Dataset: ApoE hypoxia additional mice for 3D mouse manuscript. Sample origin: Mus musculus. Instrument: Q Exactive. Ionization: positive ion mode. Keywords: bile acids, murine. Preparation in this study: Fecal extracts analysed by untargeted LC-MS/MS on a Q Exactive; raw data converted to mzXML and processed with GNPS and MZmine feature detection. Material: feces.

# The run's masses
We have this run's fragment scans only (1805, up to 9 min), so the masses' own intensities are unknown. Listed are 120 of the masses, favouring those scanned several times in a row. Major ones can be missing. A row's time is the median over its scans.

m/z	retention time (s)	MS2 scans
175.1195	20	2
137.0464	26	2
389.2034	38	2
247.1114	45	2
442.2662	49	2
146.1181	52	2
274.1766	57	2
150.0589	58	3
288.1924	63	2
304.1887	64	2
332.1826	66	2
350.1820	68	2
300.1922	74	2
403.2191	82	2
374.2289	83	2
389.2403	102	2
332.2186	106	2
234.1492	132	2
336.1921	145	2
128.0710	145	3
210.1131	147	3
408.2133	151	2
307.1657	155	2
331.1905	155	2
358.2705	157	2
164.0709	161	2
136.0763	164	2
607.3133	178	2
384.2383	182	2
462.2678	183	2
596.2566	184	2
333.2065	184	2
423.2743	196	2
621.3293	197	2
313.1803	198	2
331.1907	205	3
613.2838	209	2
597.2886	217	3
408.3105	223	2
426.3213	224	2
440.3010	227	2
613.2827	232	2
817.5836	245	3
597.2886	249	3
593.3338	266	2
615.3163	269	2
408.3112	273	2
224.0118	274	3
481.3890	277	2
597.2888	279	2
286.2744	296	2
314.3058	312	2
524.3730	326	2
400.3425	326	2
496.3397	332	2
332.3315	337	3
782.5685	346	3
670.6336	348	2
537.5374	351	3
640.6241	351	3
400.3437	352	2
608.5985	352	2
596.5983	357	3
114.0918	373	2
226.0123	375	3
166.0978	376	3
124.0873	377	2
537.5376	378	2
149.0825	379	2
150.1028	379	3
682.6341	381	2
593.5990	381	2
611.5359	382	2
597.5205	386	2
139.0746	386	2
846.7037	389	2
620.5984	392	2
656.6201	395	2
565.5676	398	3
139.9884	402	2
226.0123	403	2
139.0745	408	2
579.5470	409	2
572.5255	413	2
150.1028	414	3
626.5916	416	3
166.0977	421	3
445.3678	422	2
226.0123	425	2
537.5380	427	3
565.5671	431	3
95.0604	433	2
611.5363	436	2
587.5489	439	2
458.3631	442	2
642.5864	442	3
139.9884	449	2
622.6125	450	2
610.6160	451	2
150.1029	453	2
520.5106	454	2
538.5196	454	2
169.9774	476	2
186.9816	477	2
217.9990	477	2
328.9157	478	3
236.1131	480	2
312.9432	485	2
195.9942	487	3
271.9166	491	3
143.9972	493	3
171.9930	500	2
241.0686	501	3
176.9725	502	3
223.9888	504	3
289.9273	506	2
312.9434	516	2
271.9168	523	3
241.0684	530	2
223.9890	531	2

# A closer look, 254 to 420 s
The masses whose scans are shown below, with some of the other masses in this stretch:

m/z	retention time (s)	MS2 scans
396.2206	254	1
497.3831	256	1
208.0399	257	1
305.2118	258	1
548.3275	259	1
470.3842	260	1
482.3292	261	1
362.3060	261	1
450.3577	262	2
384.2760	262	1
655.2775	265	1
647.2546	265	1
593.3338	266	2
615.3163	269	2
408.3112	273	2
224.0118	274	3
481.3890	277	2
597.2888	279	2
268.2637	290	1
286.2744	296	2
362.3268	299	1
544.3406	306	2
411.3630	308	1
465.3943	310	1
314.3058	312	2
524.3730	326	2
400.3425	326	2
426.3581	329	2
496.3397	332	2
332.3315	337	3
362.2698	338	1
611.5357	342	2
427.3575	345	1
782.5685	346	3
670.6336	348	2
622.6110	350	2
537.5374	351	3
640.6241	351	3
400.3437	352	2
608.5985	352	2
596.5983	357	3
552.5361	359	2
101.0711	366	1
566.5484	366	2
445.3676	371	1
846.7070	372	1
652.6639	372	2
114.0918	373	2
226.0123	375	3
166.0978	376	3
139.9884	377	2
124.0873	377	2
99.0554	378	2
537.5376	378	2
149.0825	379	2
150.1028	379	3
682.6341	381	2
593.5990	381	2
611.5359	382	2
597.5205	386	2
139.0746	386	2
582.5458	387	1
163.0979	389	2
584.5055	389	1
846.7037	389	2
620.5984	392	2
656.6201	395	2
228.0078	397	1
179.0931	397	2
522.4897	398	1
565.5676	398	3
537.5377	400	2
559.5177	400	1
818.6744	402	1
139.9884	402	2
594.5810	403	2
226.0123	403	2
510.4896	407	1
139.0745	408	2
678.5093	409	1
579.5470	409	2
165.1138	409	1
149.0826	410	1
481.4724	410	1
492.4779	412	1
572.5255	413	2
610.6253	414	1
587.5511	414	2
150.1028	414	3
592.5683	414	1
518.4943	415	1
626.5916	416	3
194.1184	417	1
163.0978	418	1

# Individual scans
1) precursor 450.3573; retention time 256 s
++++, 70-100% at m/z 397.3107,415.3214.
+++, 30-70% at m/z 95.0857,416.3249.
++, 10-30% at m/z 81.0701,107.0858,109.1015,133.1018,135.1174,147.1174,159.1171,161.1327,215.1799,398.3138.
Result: Likely formula C27H44O4 ([M+NH4]+, ion C27H48NO4+). Class: Steroids and steroid derivatives.
Ranked candidates for C27H44O4 [M+NH4]+:
- 0.17 3beta,7alpha-Dihydroxy-5-cholestenoate, CC(CCCC(C)C1CCC2C3C(O)C=C4CC(O)CCC4(C)C3CCC12C)C(=O)O
- 0.03 CC(CCCC(C)C1CCC2C3=CCC4CC(O)CCC4(C)C3CC(O)C21C)C(=O)O (in silico)
- 0.80 none of these
Peak formulas, by exact mass:
- 415.3214 C27H43O3+ loss of H2O + NH3
- 397.3107 C27H41O2+ loss of 2 H2O + NH3
- 215.1799 C16H23+
- 161.1327 C12H17+
- 159.1171 C12H15+
- 147.1174 C11H15+
- 135.1174 C10H15+
- 133.1018 C10H13+
- 109.1015 C8H13+
- 107.0858 C8H11+
- 95.0857 C7H11+
- 81.0701 C6H9+

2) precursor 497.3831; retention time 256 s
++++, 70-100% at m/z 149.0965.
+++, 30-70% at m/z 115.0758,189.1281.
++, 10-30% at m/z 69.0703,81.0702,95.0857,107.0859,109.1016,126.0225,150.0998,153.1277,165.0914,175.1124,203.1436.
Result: Formula candidates: C29H53O6+ 0.56. The first would be C29H52O6 as [M+H]+. Assuming C29H53O6+: peaks explained: 203.1436 C14H19O+, 189.1281 C13H17O+, 175.1124 C12H15O+, 165.0914 C10H13O2+, 153.1277 C10H17O+, 149.0965 C10H13O+, 115.0758 C6H11O2+, 109.1016 C8H13+, 107.0859 C8H11+, 95.0857 C7H11+, 81.0702 C6H9+, 69.0703 C5H9+.

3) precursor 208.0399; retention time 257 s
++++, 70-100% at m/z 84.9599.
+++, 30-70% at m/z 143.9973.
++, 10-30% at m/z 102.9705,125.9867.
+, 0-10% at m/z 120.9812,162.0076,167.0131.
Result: Likely calcium adduct ion: CaC7H10N3O2+.

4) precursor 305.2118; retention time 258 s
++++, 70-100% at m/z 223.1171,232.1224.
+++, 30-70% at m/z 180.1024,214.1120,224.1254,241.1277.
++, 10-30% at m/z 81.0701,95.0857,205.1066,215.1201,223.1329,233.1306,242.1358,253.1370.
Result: Fragments with one fitting formula: 95.0857 C7H11+, 81.0701 C6H9+.

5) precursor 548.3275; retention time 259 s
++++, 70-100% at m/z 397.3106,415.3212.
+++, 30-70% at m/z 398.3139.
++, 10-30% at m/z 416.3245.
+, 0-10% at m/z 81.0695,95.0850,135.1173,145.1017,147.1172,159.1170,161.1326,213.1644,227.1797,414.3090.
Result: Likely formula C27H46O8S ([M+NH4]+, ion C27H50NO8S+).

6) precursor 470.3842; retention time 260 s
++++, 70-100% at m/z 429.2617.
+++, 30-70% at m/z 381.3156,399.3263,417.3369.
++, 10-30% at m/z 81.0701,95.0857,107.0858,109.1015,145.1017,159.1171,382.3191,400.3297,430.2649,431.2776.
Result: Likely formula C27H48O5 ([M+NH4]+, ion C27H52NO5+). Class: Steroids and steroid derivatives.
Ranked candidates for C27H48O5 [M+NH4]+:
- 0.07 5beta-Bufol, CC(CCCC(C)(O)CO)C1CCC2C3C(O)CC4CC(O)CCC4(C)C3CC(O)C12C
- 0.05 5b-Cholestane-3a,7a,12a,23R,25-pentol, CC(CC(O)CC(C)(C)O)C1CCC2C3C(O)CC4CC(O)CCC4(C)C3CC(O)C12C
- 0.04 Latimerol, CC(CCCC(CO)CO)C1CCC2C3C(O)CC4CC(O)CCC4(C)C3CC(O)C12C
- 0.03 5b-Cholestane-3a,7a,12a,24,25-pentol, CC(CCC(O)C(C)(C)O)C1CCC2C3C(O)CC4CC(O)CCC4(C)C3CC(O)C12C
- 0.81 none of these
Peak formulas, by exact mass:
- 417.3369 C27H45O3+ loss of 2 H2O + NH3
- 399.3263 C27H43O2+
- 381.3156 C27H41O+
- 159.1171 C12H15+
- 145.1017 C11H13+
- 109.1015 C8H13+
- 107.0858 C8H11+
- 95.0857 C7H11+
- 81.0701 C6H9+

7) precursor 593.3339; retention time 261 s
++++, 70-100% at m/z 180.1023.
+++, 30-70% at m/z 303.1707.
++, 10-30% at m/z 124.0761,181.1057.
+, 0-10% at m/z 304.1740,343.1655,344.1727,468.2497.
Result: Tentatively Urobilinogen, CCC1=C(C)C(Cc2[nH]c(Cc3[nH]c(CC4NC(=O)C(C)=C4CC)c(C)c3CCC(=O)O)c(CCC(=O)O)c2C)NC1=O (C33H44N4O6, [M+H]+). Class: Tetrapyrroles and derivatives.
Ranked candidates for C33H44N4O6 [M+H]+:
- 0.65 Urobilinogen, CCC1=C(C)C(Cc2[nH]c(Cc3[nH]c(CC4NC(=O)C(C)=C4CC)c(C)c3CCC(=O)O)c(CCC(=O)O)c2C)NC1=O
- 0.06 CCC1=C(C)C(Cc2[nH]c(Cc3[nH]c(CC4NC(=O)C(CC)=C4C)c(C)c3CCC(=O)O)c(CCC(=O)O)c2C)NC1=O
- 0.29 none of these
Peak formulas, by exact mass:
- 343.1655 C19H23N2O4+
- 303.1707 C17H23N2O3+
- 180.1023 C10H14NO2+
- 124.0761 C7H10NO+

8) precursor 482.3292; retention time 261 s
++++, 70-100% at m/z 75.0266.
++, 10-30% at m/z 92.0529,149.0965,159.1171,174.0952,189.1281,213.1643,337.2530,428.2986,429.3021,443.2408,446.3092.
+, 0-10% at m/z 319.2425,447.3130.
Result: Tentatively CSCCNC(=O)CCC(C)C1CCC2C3C(O)C(O)C4CC(O)CCC4(C)C3CCC12C (C27H47NO4S, [M+H]+). Class: Steroids and steroid derivatives.
Ranked candidates for C27H47NO4S [M+H]+:
- 0.52 CSCCNC(=O)CCC(C)C1CCC2C3C(O)C(O)C4CC(O)CCC4(C)C3CCC12C
- 0.17 CSCCNC(=O)CCC(C)C1CCC2C3C(O)CC4CC(O)CCC4(C)C3CC(O)C12C
- 0.31 none of these
Peak formulas, by exact mass:
- 446.3092 C27H44NO2S+ loss of 2 H2O
- 428.2986 C27H42NOS+ loss of 3 H2O
- 337.2530 C24H33O+
- 319.2425 C24H31+
- 213.1643 C16H21+
- 189.1281 C13H17O+
- 174.0952 C8H16NOS+
- 159.1171 C12H15+
- 149.0965 C10H13O+
- 92.0529 C3H10NS+
- 75.0266 C3H7S+

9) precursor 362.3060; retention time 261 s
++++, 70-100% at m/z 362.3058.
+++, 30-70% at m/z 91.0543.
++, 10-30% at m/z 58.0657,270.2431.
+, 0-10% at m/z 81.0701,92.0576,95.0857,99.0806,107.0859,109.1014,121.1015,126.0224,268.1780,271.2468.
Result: Likely C[N+](C)(CCCCCCCCCCCCCC(=O)O)Cc1ccccc1 or a close isomer (C23H40NO2, [M]+). Class: Benzene and substituted derivatives.
Peak formulas, by exact mass:
- 362.3058 C23H40NO2+ (precursor)
- 270.2431 C16H32NO2+ loss of C7H8
- 121.1015 C9H13+
- 109.1014 C8H13+
- 107.0859 C8H11+
- 99.0806 C6H11O+
- 95.0857 C7H11+
- 91.0543 C7H7+
- 81.0701 C6H9+
- 58.0657 C3H8N+

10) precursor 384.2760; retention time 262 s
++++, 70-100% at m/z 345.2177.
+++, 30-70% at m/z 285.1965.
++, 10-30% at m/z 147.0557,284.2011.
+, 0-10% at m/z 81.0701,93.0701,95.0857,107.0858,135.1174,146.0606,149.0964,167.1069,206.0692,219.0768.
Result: Fragments with one fitting formula: 149.0964 C10H13O+, 135.1174 C10H15+, 107.0858 C8H11+, 95.0857 C7H11+, 93.0701 C7H9+.

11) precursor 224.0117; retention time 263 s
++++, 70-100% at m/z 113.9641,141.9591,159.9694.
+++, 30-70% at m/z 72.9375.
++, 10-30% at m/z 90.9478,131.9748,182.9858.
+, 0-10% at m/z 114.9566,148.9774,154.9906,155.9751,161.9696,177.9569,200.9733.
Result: Likely inorganic or metal-containing ion.

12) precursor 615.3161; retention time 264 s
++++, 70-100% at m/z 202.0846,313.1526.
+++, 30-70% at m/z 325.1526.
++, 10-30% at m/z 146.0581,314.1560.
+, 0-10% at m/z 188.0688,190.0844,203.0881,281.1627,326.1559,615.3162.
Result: Appears at about the same time as scan 7, and together they fit one molecule, C33H44N4O6, as [M+H]+ there and [M+Na]+ here. Likely Urobilinogen, CCC1=C(C)C(Cc2[nH]c(Cc3[nH]c(CC4NC(=O)C(C)=C4CC)c(C)c3CCC(=O)O)c(CCC(=O)O)c2C)NC1=O (C33H44N4O6, [M+Na]+). Class: Tetrapyrroles and derivatives.
Ranked candidates for C33H44N4O6 [M+Na]+:
- 0.73 Urobilinogen, CCC1=C(C)C(Cc2[nH]c(Cc3[nH]c(CC4NC(=O)C(C)=C4CC)c(C)c3CCC(=O)O)c(CCC(=O)O)c2C)NC1=O
- 0.08 CCC1=C(C)C(Cc2[nH]c(Cc3[nH]c(CC4NC(=O)C(CC)=C4C)c(C)c3CCC(=O)O)c(CCC(=O)O)c2C)NC1=O
- 0.19 none of these
Peak formulas, by exact mass:
- 615.3162 C33H44N4NaO6+ (precursor)
- 202.0846 C10H13NNaO2+
- 190.0844 C9H13NNaO2+
- 188.0688 C9H11NNaO2+
- 146.0581 C7H9NNaO+

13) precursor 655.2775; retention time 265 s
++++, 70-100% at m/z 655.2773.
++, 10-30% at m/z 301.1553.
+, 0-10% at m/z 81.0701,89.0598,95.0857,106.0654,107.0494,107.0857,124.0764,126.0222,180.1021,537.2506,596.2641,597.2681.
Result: Fragments with one fitting formula: 124.0764 C7H10NO+, 107.0857 C8H11+, 107.0494 C7H7O+, 106.0654 C7H8N+, 95.0857 C7H11+, 89.0598 C4H9O2+, 81.0701 C6H9+.

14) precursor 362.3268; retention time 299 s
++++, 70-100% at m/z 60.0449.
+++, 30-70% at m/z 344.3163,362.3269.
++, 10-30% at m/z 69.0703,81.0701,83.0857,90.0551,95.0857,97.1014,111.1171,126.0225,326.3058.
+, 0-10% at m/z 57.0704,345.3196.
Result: Likely formula C20H43NO4 ([M+H]+, ion C20H44NO4+).
Peak formulas, by exact mass:
- 362.3269 C20H44NO4+ (precursor)
- 344.3163 C20H42NO3+ loss of H2O
- 326.3058 C20H40NO2+ loss of 2 H2O
- 111.1171 C8H15+
- 97.1014 C7H13+
- 95.0857 C7H11+
- 90.0551 C3H8NO2+
- 83.0857 C6H11+
- 81.0701 C6H9+
- 69.0703 C5H9+
- 60.0449 C2H6NO+
- 57.0704 C4H9+

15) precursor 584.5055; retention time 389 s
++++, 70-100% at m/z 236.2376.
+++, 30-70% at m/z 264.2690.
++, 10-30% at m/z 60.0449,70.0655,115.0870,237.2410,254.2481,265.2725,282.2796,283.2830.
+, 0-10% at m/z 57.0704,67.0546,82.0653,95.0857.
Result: Probably Cer 38:5;O3, C38H67NO4, as [M+H-H2O]+.
Peak formulas, by exact mass:
- 282.2796 C18H36NO+
- 264.2690 C18H34N+
- 254.2481 C16H32NO+
- 236.2376 C16H30N+
- 95.0857 C7H11+
- 82.0653 C5H8N+
- 70.0655 C4H8N+
- 67.0546 C5H7+
- 60.0449 C2H6NO+
- 57.0704 C4H9+

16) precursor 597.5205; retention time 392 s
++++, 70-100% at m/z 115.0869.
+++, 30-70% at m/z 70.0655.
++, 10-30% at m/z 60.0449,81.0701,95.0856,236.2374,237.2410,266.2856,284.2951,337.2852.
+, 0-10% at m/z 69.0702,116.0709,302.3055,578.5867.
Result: Tentatively 5-amino-2-(9-dodecanoyloxyoctadecanoylamino)pentanoic acid, CCCCCCCCCCCC(=O)OC(CCCCCCCCC)CCCCCCCC(=O)NC(CCCN)C(=O)O or a related isomer (C35H68N2O5, [M+H]+). Class: Carboxylic acids and derivatives.
Peak formulas, by exact mass:
- 337.2852 C20H37N2O2+
- 302.3055 C18H40NO2+
- 284.2951 C18H38NO+
- 266.2856 C18H36N+
- 236.2374 C16H30N+
- 116.0709 C5H10NO2+
- 115.0869 C5H11N2O+
- 95.0856 C7H11+
- 81.0701 C6H9+
- 70.0655 C4H8N+
- 69.0702 C5H9+
- 60.0449 C2H6NO+

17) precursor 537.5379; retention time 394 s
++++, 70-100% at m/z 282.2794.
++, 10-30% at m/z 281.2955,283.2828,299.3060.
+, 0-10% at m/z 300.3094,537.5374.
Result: Tentatively N-[2-(hexadecanoylamino)ethyl]hexadecanamide, CCCCCCCCCCCCCCCC(=O)NCCNC(=O)CCCCCCCCCCCCCCC or a related isomer (C34H68N2O2, [M+H]+). Class: Fatty Acyls.
Peak formulas, by exact mass:
- 537.5374 C34H69N2O2+ (precursor)
- 299.3060 C18H39N2O+
- 282.2794 C18H36NO+
- 281.2955 C18H37N2+

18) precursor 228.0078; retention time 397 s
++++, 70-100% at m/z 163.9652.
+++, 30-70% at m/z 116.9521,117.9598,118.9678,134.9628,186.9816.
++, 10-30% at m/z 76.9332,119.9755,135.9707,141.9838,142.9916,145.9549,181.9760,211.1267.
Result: Likely inorganic or metal-containing ion.

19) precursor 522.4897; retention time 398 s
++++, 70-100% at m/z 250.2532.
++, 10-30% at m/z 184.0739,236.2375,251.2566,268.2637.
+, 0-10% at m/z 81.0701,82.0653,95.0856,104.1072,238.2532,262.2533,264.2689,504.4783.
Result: Tentatively the lipid Cer 33:2;O2 (C33H63NO3, [M+H]+).
Peak formulas, by exact mass:
- 268.2637 C17H34NO+
- 262.2533 C18H32N+
- 250.2532 C17H32N+
- 238.2532 C16H32N+
- 236.2375 C16H30N+
- 104.1072 C5H14NO+
- 82.0653 C5H8N+

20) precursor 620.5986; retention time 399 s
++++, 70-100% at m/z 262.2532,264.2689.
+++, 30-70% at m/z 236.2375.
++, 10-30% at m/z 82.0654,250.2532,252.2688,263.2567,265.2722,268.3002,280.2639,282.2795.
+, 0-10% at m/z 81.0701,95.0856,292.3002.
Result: Lipid: Cer 40:2;O2 (C40H77NO3, [M+H]+).
Peak formulas, by exact mass:
- 292.3002 C20H38N+
- 282.2795 C18H36NO+
- 280.2639 C18H34NO+
- 268.3002 C18H38N+
- 264.2689 C18H34N+
- 262.2532 C18H32N+
- 252.2688 C17H34N+
- 250.2532 C17H32N+
- 236.2375 C16H30N+
- 95.0856 C7H11+
- 82.0654 C5H8N+
- 81.0701 C6H9+

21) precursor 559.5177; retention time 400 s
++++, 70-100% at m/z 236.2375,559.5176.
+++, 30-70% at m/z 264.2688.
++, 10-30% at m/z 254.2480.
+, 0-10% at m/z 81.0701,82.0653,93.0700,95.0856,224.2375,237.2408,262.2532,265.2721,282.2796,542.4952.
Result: Appears at about the same time as scan 17, and the two masses fit one molecule, C34H68N2O2, as [M+H]+ there and [M+Na]+ here. Tentatively N-[2-(hexadecanoylamino)ethyl]hexadecanamide, CCCCCCCCCCCCCCCC(=O)NCCNC(=O)CCCCCCCCCCCCCCC or a related isomer (C34H68N2O2, [M+Na]+). Class: Fatty Acyls. This ion alone may not settle the call.
Peak formulas, by exact mass:
- 559.5176 C34H68N2NaO2+ (precursor)
- 282.2796 C18H36NO+
- 264.2688 C18H34N+
- 262.2532 C18H32N+
- 254.2480 C16H32NO+
- 236.2375 C16H30N+
- 224.2375 C15H30N+
- 93.0700 C7H9+
- 82.0653 C5H8N+
- 81.0701 C6H9+

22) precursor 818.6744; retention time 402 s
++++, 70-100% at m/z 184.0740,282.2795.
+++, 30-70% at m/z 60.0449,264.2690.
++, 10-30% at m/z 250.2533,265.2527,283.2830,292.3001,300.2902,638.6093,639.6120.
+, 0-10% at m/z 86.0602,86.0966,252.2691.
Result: Mass differences fit C6H12O6 to 638.6093. Fragments with one fitting formula: 86.0966 C5H12N+, 86.0602 C4H8NO+, 60.0449 C2H6NO+.

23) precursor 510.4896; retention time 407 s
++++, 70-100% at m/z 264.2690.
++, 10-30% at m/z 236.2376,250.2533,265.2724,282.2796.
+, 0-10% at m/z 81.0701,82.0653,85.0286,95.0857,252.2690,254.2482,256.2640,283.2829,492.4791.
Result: Lipid: Cer 18:1;O2/14:0 (C32H63NO3, [M+H]+).
Peak formulas, by exact mass:
- 492.4791 C32H62NO2+ loss of H2O
- 282.2796 C18H36NO+
- 264.2690 C18H34N+
- 256.2640 C16H34NO+
- 254.2482 C16H32NO+
- 252.2690 C17H34N+
- 250.2533 C17H32N+
- 236.2376 C16H30N+
- 95.0857 C7H11+
- 85.0286 C4H5O2+
- 82.0653 C5H8N+
- 81.0701 C6H9+

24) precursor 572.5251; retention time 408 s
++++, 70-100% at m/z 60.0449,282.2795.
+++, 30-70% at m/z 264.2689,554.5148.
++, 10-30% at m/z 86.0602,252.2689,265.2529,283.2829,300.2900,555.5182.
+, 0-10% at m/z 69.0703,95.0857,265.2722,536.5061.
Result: Composition C34H70NO5+; not identified further. Class: Sphingolipids.
Peak formulas, by exact mass:
- 554.5148 C34H68NO4+ loss of H2O
- 536.5061 C34H66NO3+ loss of 2 H2O
- 300.2900 C18H38NO2+
- 282.2795 C18H36NO+
- 265.2529 C18H33O+
- 264.2689 C18H34N+
- 252.2689 C17H34N+
- 95.0857 C7H11+
- 86.0602 C4H8NO+
- 69.0703 C5H9+
- 60.0449 C2H6NO+

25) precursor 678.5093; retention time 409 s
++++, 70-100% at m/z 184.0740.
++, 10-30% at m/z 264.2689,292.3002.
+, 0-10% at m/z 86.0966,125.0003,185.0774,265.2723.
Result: PC 28:0, C36H72NO8P, [M+H]+; phosphatidylcholine by its class-specific fragments.
Peak formulas, by exact mass:
- 292.3002 C20H38N+
- 264.2689 C18H34N+
- 184.0740 C5H15NO4P+
- 125.0003 C2H6O4P+
- 86.0966 C5H12N+

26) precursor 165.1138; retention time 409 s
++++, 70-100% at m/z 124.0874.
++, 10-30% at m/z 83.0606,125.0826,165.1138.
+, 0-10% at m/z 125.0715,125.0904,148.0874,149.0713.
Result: Composition C8H13N4+; not identified further.
Peak formulas, by exact mass:
- 165.1138 C8H13N4+ (precursor)
- 148.0874 C8H10N3+ loss of NH3
- 125.0826 C5H9N4+ loss of C3H4
- 124.0874 C6H10N3+ loss of C2H3N
- 83.0606 C4H7N2+ loss of C4H6N2

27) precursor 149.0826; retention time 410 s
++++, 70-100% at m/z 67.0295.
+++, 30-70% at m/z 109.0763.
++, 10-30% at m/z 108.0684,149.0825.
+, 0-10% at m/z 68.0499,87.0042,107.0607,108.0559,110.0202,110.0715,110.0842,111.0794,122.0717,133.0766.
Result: Composition C7H9N4+; not identified further.
Ranked candidates for C7H8N4 [M+H]+:
- 0.08 (2,6-dimethylpyrimidin-4-yl)cyanamide, Cc1cc(NC#N)nc(C)n1
- 0.03 Cc1nc(C)nc(CC#N)n1 (in silico)
- 0.89 none of these
Peak formulas, by exact mass:
- 149.0825 C7H9N4+ (precursor)
- 122.0717 C6H8N3+ loss of HCN
- 109.0763 C6H9N2+ loss of CN2
- 108.0684 C6H8N2+•
- 108.0559 C5H6N3+ loss of C2H3N
- 107.0607 C6H7N2+ loss of CH2N2
- 68.0499 C4H6N+ loss of C3H3N3
- 67.0295 C3H3N2+ loss of C4H6N2

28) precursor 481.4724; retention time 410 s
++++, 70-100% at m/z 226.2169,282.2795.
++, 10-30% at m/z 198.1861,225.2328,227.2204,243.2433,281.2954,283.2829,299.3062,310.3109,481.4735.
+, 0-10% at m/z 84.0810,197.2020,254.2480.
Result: Likely formula C30H60N2O2 ([M+H]+, ion C30H61N2O2+).
Ranked candidates for C30H60N2O2 [M+H]+:
- 0.18 CCCCCCCCCCCCCCCC(=O)NCCNC(=O)CCCCCCCCCCC (in silico)
- 0.82 none of these
Peak formulas, by exact mass:
- 481.4735 C30H61N2O2+ (precursor)
- 310.3109 C20H40NO+
- 299.3062 C18H39N2O+
- 282.2795 C18H36NO+
- 281.2954 C18H37N2+
- 254.2480 C16H32NO+
- 243.2433 C14H31N2O+
- 226.2169 C14H28NO+
- 225.2328 C14H29N2+
- 198.1861 C12H24NO+
- 197.2020 C12H25N2+
- 84.0810 C5H10N+

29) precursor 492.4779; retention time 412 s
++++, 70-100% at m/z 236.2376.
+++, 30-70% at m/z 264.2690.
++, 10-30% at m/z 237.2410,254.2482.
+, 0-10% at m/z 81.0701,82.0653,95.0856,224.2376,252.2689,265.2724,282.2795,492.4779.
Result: Elutes with scan 23, and together they fit one molecule, C32H63NO3, as [M+H]+ there and [M+H-H2O]+ here. Level 3: Cer 32:1;O2 | C32H63NO3 | [M+H-H2O]+.
Peak formulas, by exact mass:
- 492.4779 C32H62NO2+ (precursor)
- 282.2795 C18H36NO+
- 264.2690 C18H34N+
- 254.2482 C16H32NO+
- 252.2689 C17H34N+
- 236.2376 C16H30N+
- 224.2376 C15H30N+
- 82.0653 C5H8N+

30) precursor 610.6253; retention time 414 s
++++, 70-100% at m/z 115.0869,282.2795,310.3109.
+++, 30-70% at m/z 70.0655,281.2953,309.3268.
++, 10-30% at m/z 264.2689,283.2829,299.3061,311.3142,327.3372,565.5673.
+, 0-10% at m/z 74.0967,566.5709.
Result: Composition C38H80N3O2+; not identified further. This ion alone may not settle the call.
Peak formulas, by exact mass:
- 565.5673 C36H73N2O2+ loss of C2H7N
- 327.3372 C20H43N2O+
- 310.3109 C20H40NO+
- 309.3268 C20H41N2+
- 299.3061 C18H39N2O+
- 282.2795 C18H36NO+
- 281.2953 C18H37N2+
- 264.2689 C18H34N+
- 115.0869 C5H11N2O+
- 74.0967 C4H12N+
- 70.0655 C4H8N+

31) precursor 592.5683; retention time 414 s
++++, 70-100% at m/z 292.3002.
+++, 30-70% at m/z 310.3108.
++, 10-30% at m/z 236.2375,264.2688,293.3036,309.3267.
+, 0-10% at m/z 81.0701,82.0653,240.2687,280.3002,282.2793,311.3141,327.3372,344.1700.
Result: [M+H]+ of C38H73NO3. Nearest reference: Cer 20:1;O2/18:1; the fit is partial. (ceramide).
Peak formulas, by exact mass:
- 310.3108 C20H40NO+
- 292.3002 C20H38N+
- 282.2793 C18H36NO+
- 280.3002 C19H38N+
- 264.2688 C18H34N+

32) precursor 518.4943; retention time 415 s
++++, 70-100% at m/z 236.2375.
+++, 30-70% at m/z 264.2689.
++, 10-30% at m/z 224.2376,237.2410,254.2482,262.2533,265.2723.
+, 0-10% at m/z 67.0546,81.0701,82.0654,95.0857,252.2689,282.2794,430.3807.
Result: Lipid: Cer 34:2;O2 (C34H65NO3, [M+H-H2O]+).
Peak formulas, by exact mass:
- 282.2794 C18H36NO+
- 264.2689 C18H34N+
- 262.2533 C18H32N+
- 254.2482 C16H32NO+
- 252.2689 C17H34N+
- 236.2375 C16H30N+
- 224.2376 C15H30N+
- 95.0857 C7H11+
- 82.0654 C5H8N+
- 81.0701 C6H9+

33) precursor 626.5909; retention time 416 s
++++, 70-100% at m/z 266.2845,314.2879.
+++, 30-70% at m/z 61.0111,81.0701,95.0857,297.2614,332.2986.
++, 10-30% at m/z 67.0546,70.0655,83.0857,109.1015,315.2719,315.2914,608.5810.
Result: Ion formula probably C39H80NO2S+.
Ranked candidates for C39H79NO2S [M+H]+:
- 0.12 CCCCCCCCCCCCCCCCCCCC(=O)NC(CSC)C(O)CCCCCCCCCCCCCCC (in silico)
- 0.88 none of these
Peak formulas, by exact mass:
- 608.5810 C39H78NOS+ loss of H2O
- 332.2986 C19H42NOS+
- 315.2719 C19H39OS+
- 314.2879 C19H40NS+
- 297.2614 C19H37S+
- 266.2845 C18H36N+
- 109.1015 C8H13+
- 95.0857 C7H11+
- 83.0857 C6H11+
- 81.0701 C6H9+
- 70.0655 C4H8N+
- 67.0546 C5H7+
- 61.0111 C2H5S+

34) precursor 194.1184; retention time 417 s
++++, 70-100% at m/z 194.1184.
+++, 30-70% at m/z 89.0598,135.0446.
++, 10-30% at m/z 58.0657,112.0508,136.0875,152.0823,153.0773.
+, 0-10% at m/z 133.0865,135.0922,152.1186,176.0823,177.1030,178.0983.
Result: Ion formula probably C11H16NO2+. This scan alone may not settle the call.
Peak formulas, by exact mass:
- 194.1184 C11H16NO2+ (precursor)
- 178.0983 C11H14O2+•
- 135.0446 C8H7O2+ loss of C3H9N
- 58.0657 C3H8N+

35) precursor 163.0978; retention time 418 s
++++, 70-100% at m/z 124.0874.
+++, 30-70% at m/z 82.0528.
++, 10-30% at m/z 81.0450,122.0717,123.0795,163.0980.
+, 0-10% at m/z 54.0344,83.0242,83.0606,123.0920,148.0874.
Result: Composition C8H11N4+; not identified further.
Peak formulas, by exact mass:
- 163.0980 C8H11N4+ (precursor)
- 124.0874 C6H10N3+ loss of C2HN
- 123.0920 C7H11N2+ loss of CN2
- 123.0795 C6H9N3+•
- 122.0717 C6H8N3+ loss of C2H3N
- 83.0606 C4H7N2+ loss of C4H4N2
- 81.0450 C4H5N2+ loss of C4H6N2
- 54.0344 C3H4N+

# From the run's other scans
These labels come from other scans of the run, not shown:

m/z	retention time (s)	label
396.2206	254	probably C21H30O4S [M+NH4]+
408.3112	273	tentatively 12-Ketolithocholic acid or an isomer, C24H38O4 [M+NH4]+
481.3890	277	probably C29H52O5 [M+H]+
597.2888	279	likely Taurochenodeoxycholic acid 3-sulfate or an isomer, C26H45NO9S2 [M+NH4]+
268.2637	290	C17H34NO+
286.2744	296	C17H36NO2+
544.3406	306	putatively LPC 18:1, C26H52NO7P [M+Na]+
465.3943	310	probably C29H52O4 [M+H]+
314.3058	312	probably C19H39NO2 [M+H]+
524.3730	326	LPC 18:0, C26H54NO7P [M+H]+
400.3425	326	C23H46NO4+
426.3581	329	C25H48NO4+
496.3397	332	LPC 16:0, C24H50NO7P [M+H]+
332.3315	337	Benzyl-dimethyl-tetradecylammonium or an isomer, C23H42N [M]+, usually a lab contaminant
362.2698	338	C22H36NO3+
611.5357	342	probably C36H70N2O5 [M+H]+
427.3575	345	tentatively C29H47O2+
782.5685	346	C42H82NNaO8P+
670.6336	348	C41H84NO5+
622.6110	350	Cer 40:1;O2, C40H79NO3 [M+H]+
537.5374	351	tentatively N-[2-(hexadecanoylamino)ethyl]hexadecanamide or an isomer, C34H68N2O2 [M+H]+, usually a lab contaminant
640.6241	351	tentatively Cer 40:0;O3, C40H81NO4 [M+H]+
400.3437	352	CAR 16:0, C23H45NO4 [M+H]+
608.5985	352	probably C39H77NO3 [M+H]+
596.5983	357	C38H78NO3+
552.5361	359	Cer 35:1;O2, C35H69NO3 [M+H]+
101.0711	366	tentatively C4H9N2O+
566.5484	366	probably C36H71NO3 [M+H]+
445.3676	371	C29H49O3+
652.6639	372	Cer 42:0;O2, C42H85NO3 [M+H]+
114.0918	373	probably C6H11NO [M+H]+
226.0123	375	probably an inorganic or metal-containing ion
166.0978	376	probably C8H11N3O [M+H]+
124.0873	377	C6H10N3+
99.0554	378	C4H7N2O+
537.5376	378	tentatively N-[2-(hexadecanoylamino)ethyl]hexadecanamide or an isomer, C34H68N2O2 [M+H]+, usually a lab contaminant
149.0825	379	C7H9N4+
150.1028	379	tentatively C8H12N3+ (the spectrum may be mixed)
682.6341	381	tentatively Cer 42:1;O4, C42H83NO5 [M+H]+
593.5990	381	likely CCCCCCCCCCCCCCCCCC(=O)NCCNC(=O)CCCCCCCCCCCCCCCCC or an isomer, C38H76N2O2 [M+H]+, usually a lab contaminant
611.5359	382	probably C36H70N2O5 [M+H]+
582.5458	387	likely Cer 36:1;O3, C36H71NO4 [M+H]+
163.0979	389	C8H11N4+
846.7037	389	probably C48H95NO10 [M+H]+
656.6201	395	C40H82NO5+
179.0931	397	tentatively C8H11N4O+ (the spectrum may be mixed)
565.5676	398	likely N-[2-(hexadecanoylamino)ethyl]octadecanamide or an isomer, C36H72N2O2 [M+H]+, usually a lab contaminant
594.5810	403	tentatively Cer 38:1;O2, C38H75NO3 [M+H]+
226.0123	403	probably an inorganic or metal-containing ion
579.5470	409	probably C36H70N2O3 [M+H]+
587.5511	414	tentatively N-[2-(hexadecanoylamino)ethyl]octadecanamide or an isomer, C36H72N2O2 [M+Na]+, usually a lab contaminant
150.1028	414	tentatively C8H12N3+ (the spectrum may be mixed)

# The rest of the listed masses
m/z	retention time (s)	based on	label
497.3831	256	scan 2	not assigned
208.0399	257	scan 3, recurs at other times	probably a calcium adduct ion (perhaps background, or a peak's tail)
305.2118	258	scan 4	not assigned
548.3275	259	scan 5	probably C27H46O8S [M+NH4]+
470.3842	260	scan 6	probably C27H48O5 [M+NH4]+
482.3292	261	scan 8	tentatively CSCCNC(=O)CCC(C)C1CCC2C3C(O)C(O)C4CC(O)CCC4(C)C3CCC12C, C27H47NO4S [M+H]+
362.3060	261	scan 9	likely C[N+](C)(CCCCCCCCCCCCCC(=O)O)Cc1ccccc1 or an isomer, C23H40NO2 [M]+
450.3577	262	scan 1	probably C27H44O4 [M+NH4]+
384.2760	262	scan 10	not assigned
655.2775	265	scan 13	not assigned
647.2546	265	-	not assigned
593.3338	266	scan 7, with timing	probably [M+H]+ of the molecule that gives 615.3163 (likely Urobilinogen)
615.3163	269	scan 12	likely Urobilinogen, C33H44N4O6 [M+Na]+
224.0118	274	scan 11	probably an inorganic or metal-containing ion
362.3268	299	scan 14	probably C20H43NO4 [M+H]+
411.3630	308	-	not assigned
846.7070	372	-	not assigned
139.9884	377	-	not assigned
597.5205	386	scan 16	tentatively 5-amino-2-(9-dodecanoyloxyoctadecanoylamino)pentanoic acid or an isomer, C35H68N2O5 [M+H]+
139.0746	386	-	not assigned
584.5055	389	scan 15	likely Cer 38:5;O3, C38H67NO4 [M+H-H2O]+
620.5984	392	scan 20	Cer 40:2;O2, C40H77NO3 [M+H]+
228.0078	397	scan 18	probably an inorganic or metal-containing ion
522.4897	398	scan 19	tentatively Cer 33:2;O2, C33H63NO3 [M+H]+
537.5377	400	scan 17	tentatively N-[2-(hexadecanoylamino)ethyl]hexadecanamide or an isomer, C34H68N2O2 [M+H]+, usually a lab contaminant
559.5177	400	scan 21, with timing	probably [M+Na]+ of the molecule that gives 537.5377 (tentatively N-[2-(hexadecanoylamino)ethyl]hexadecanamide or an isomer), usually a lab contaminant
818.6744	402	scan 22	not assigned
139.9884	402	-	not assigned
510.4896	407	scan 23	Cer 18:1;O2/14:0, C32H63NO3 [M+H]+
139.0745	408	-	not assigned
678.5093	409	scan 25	PC 28:0, C36H72NO8P [M+H]+
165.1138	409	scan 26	C8H13N4+
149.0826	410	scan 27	C7H9N4+
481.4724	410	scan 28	probably C30H60N2O2 [M+H]+
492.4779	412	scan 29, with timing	probably [M+H-H2O]+ of the molecule that gives 510.4896 (Cer 18:1;O2/14:0)
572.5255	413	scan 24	C34H70NO5+
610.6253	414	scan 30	probably C38H80N3O2+
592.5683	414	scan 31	tentatively Cer 20:1;O2/18:1 or an isomer, C38H73NO3 [M+H]+
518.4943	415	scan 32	Cer 34:2;O2, C34H65NO3 [M+H-H2O]+
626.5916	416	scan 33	tentatively C39H80NO2S+
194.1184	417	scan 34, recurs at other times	tentatively C11H16NO2+ (perhaps background, or a peak's tail)
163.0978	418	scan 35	C8H11N4+

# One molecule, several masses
- At 269 s, 2 masses probably come from one molecule, likely Urobilinogen (C33H44N4O6): 615.3163 [M+Na]+ and 593.3338 [M+H]+.
- At 400 s, 2 masses probably come from one molecule, tentatively N-[2-(hexadecanoylamino)ethyl]hexadecanamide or an isomer (C34H68N2O2), usually a lab contaminant: 537.5377 [M+H]+ and 559.5177 [M+Na]+.
- At 407 s, 2 masses probably come from one molecule, Cer 18:1;O2/14:0 (C32H63NO3): 510.4896 [M+H]+ and 492.4779 [M+H-H2O]+.